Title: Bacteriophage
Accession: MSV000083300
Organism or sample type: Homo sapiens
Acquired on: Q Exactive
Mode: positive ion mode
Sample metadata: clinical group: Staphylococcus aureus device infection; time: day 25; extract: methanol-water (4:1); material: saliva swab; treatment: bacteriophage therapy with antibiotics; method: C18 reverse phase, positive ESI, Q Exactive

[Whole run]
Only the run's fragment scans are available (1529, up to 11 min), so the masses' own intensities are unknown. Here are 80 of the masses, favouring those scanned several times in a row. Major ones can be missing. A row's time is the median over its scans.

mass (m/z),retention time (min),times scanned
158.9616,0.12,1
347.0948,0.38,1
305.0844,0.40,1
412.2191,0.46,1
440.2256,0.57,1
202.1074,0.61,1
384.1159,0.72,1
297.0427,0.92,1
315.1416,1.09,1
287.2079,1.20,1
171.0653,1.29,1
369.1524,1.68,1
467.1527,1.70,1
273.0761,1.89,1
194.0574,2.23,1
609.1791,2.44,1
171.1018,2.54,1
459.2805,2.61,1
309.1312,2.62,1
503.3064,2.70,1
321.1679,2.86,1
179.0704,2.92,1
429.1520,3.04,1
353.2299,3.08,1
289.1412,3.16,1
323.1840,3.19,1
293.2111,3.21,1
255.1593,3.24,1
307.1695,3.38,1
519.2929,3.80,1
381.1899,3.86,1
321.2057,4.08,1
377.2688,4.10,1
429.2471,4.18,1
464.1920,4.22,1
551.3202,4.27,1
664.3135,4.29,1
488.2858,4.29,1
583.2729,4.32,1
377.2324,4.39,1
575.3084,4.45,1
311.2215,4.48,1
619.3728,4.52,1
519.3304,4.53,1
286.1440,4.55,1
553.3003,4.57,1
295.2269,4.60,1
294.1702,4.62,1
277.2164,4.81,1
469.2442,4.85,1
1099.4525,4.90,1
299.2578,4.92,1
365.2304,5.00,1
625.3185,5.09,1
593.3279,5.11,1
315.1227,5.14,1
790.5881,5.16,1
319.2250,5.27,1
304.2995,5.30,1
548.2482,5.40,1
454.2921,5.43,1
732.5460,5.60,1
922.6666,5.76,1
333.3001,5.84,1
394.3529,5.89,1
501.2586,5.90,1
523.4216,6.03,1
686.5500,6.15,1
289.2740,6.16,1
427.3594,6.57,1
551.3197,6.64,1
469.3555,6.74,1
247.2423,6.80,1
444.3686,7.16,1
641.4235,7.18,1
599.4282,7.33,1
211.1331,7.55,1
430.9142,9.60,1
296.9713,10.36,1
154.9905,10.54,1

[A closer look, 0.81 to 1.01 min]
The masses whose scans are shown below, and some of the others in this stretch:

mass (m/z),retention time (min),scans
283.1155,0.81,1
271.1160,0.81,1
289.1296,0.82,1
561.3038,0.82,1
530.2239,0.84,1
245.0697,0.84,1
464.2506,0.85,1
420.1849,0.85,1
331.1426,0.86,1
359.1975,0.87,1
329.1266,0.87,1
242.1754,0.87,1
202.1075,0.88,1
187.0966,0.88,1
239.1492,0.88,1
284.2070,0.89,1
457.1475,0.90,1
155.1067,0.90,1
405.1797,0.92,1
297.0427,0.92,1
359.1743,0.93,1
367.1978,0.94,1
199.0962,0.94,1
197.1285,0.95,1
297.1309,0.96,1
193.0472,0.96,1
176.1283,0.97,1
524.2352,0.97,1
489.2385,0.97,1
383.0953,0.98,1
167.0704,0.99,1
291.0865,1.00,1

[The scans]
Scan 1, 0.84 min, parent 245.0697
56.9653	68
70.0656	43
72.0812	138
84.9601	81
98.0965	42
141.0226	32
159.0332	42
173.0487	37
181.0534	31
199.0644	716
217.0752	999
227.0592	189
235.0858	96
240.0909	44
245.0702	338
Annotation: Reads as metal adduct ion. Confidence 0.85.

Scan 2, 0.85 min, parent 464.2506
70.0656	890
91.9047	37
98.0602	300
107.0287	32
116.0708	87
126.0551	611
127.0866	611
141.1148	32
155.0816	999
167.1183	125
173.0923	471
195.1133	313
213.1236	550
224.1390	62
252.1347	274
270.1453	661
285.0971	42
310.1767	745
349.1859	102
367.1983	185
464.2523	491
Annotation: Tentatively O=C(O)CNC(=O)C1CCCN1C(=O)C1CCCN1C(=O)C1CCCN1C(=O)C1CCCN1 or a related isomer (C22H33N5O6, [M+H]+). Confidence 0.70. Likely class: Polypeptides.

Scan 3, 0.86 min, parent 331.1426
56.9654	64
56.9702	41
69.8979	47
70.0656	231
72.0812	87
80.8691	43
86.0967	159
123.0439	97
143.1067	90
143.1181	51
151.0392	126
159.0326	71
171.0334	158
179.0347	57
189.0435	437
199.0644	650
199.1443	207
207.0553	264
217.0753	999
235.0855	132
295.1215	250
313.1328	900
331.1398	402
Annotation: Reads as metal adduct ion. Confidence 0.51.

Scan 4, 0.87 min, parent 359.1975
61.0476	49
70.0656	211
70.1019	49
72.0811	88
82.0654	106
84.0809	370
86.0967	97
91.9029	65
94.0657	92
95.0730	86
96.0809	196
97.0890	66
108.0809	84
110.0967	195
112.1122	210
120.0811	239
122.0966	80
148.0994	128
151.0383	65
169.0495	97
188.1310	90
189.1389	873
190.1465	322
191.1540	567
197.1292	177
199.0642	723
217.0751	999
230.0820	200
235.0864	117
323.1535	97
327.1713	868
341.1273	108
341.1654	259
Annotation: Precursor loses CH4O to 327.1713. Tentative composition C20H27N2O4+. Confidence 0.70.

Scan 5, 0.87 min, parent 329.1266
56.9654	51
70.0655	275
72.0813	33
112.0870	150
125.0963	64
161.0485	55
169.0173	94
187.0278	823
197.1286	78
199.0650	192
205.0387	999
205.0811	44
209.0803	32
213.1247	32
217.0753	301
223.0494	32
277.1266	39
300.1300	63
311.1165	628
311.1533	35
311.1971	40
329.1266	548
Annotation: Precursor loses H2O to 311.1165. Fragments with one fitting formula: 125.0963 C8H13O+, 112.0870 C5H10N3+, 70.0655 C4H8N+. Commonly read as 70.0655 (proline immonium), though other structures fit. No formula scored well. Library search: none.

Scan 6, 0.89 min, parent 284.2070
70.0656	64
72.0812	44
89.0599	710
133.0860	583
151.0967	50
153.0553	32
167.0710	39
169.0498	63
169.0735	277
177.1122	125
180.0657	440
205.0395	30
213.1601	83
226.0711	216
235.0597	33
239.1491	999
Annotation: Precursor loses C2H7N to 239.1491. [M+NH4]+ of C12H26O6; best candidate, uncertain: 3,6,9,12,15-Pentaoxaheptadecan-1-ol, CCOCCOCCOCCOCCOCCO. Confidence 0.51. Likely class: Organooxygen compounds.
Chance of each structure for C12H26O6 [M+NH4]+: 51% 3,6,9,12,15-Pentaoxaheptadecan-1-ol, CCOCCOCCOCCOCCOCCO; 49% other

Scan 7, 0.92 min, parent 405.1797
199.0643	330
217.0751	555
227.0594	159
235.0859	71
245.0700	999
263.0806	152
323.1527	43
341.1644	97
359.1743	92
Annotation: Tentative formulas, best first: C16H29N4O6S+ 0.13. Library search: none.

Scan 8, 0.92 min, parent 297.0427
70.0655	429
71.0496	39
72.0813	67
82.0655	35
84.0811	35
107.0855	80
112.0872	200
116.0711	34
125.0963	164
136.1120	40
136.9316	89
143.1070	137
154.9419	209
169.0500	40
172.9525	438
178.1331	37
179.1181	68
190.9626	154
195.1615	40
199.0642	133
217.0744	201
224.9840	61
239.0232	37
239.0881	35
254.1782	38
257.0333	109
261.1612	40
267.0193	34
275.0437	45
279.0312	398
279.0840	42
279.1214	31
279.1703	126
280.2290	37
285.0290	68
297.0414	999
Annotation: Precursor loses H2O to 279.0312. Fragments with one fitting formula: 169.0500 C8H9O4+, 107.0855 C8H11+, 72.0813 C4H10N+, 71.0496 C4H7O+, 70.0655 C4H8N+. Commonly read as 70.0655 (proline immonium), though other structures fit. No formula scored well. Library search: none.

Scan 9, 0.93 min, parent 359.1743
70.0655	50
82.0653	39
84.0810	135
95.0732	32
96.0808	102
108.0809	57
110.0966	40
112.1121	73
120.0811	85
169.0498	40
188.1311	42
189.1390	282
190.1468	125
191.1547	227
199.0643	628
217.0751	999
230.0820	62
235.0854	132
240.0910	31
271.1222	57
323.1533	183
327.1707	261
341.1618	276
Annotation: Precursor loses 2 H2O to 323.1533. Fragments with one fitting formula: 120.0811 C8H10N+, 112.1121 C7H14N+, 108.0809 C7H10N+, 96.0808 C6H10N+, 84.0810 C5H10N+. No formula scored well. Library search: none.

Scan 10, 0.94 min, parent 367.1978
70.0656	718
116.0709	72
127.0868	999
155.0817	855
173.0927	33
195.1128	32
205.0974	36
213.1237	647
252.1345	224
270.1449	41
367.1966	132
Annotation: Tentatively NCC(=O)N1CCCC1C(=O)N1CCCC1C(=O)N1CCCC1C(=O)O or a related isomer (C17H26N4O5, [M+H]+). Confidence 0.65. Likely class: Polypeptides.

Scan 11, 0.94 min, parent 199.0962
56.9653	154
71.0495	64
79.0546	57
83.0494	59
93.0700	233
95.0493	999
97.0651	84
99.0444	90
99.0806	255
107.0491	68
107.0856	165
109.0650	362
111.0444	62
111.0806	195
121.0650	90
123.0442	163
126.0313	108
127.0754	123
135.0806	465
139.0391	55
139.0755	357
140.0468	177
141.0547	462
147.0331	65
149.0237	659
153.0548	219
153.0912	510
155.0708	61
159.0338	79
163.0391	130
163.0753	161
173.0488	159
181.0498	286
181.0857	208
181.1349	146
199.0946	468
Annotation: Precursor loses CH2O2 to 153.0912, C2H6O to 153.0548, C2H4O2 to 139.0755, CH2O2 + H2O to 135.0806. Likely formula C10H14O4 ([M+H]+, ion C10H15O4+). Confidence 0.82.

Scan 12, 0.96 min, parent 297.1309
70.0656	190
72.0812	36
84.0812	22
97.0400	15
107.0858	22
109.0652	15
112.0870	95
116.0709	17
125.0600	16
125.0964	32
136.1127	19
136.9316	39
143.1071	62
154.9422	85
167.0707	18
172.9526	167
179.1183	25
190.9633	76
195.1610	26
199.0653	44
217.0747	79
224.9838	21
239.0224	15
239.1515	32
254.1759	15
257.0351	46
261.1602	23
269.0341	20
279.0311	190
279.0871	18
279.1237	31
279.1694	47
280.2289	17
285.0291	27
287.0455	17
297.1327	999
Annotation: Fragments with one fitting formula: 143.1071 C8H15O2+, 125.0964 C8H13O+, 112.0870 C5H10N3+, 72.0812 C4H10N+, 70.0656 C4H8N+. Commonly read as 70.0656 (proline immonium), though other structures fit. No formula scored well. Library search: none.

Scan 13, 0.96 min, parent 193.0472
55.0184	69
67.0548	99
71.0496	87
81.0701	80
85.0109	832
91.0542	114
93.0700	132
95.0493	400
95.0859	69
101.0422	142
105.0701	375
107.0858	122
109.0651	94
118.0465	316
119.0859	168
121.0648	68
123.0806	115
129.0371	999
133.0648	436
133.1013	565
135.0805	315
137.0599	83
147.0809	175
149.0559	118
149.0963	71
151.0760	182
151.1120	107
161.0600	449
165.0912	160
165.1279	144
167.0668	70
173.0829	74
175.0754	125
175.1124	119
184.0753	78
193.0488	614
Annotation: Tentative composition C8H10NaO4+. This ion alone may not settle the call. Some main peaks are unassigned, so the spectrum may be mixed.

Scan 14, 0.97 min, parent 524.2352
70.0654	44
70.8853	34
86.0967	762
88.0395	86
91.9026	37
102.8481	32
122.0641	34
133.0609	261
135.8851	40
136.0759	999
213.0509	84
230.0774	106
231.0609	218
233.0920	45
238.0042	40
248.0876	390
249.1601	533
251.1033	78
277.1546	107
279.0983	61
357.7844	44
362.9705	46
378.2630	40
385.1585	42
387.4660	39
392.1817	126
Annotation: Likely formula C23H33N5O9 ([M+H]+, ion C23H34N5O9+). Confidence 0.99. Likely class: Polypeptides.
Chance of each structure for C23H33N5O9 [M+H]+: 7% CCC(C)C(N)C(=O)NC(Cc1ccc(O)cc1)C(=O)NC(CC(=O)O)C(=O)NC(CC(N)=O)C(=O)O (in silico); 6% CC(C)CC(N)C(=O)NC(Cc1ccc(O)cc1)C(=O)NC(CC(=O)O)C(=O)NC(CC(N)=O)C(=O)O (in silico); 87% other

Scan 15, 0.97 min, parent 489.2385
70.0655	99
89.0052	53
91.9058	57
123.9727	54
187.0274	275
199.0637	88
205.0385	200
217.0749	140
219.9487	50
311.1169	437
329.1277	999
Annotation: Fragments with one fitting formula: 70.0655 C4H8N+. Tentative formulas, best first: C21H37N4O7S+ 0.15. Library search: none.

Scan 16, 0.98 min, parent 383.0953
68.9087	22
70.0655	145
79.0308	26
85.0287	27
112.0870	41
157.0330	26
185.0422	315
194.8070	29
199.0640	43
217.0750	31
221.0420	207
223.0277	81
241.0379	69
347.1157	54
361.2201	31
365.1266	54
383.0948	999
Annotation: Precursor loses C6H10O5 to 221.0420. Fragments with one fitting formula: 112.0870 C5H10N3+, 85.0287 C4H5O2+, 70.0655 C4H8N+. Commonly read as 70.0655 (proline immonium), though other structures fit. No formula scored well. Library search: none.

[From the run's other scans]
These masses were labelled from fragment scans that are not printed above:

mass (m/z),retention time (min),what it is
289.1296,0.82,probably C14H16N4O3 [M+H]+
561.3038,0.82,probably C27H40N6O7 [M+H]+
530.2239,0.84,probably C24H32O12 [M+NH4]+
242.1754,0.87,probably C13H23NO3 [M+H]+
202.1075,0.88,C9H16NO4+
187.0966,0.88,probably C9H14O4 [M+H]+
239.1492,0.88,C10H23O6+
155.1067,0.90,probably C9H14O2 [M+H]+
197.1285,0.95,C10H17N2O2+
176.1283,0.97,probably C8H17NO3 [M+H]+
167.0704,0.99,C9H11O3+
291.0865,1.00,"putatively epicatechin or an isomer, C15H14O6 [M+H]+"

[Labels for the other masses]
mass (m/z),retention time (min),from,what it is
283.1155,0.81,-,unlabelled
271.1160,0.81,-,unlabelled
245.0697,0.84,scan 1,probably a metal adduct ion
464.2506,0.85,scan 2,"tentatively O=C(O)CNC(=O)C1CCCN1C(=O)C1CCCN1C(=O)C1CCCN1C(=O)C1CCCN1 or an isomer, C22H33N5O6 [M+H]+"
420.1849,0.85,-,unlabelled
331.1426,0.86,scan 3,probably a metal adduct ion
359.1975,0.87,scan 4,tentatively C20H27N2O4+
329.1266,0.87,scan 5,unlabelled
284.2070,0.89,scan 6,"tentatively 3,6,9,12,15-Pentaoxaheptadecan-1-ol, C12H26O6 [M+NH4]+, usually a lab contaminant"
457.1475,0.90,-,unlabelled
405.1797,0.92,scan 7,unlabelled
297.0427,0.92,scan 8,unlabelled
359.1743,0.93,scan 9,unlabelled
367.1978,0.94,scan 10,"tentatively NCC(=O)N1CCCC1C(=O)N1CCCC1C(=O)N1CCCC1C(=O)O or an isomer, C17H26N4O5 [M+H]+"
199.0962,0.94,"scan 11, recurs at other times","probably C10H14O4 [M+H]+ (perhaps background, or a peak's tail)"
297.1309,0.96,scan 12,unlabelled
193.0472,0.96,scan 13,tentatively C8H10NaO4+ (the spectrum may be mixed)
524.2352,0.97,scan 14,probably C23H33N5O9 [M+H]+
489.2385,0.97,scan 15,unlabelled
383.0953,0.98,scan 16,unlabelled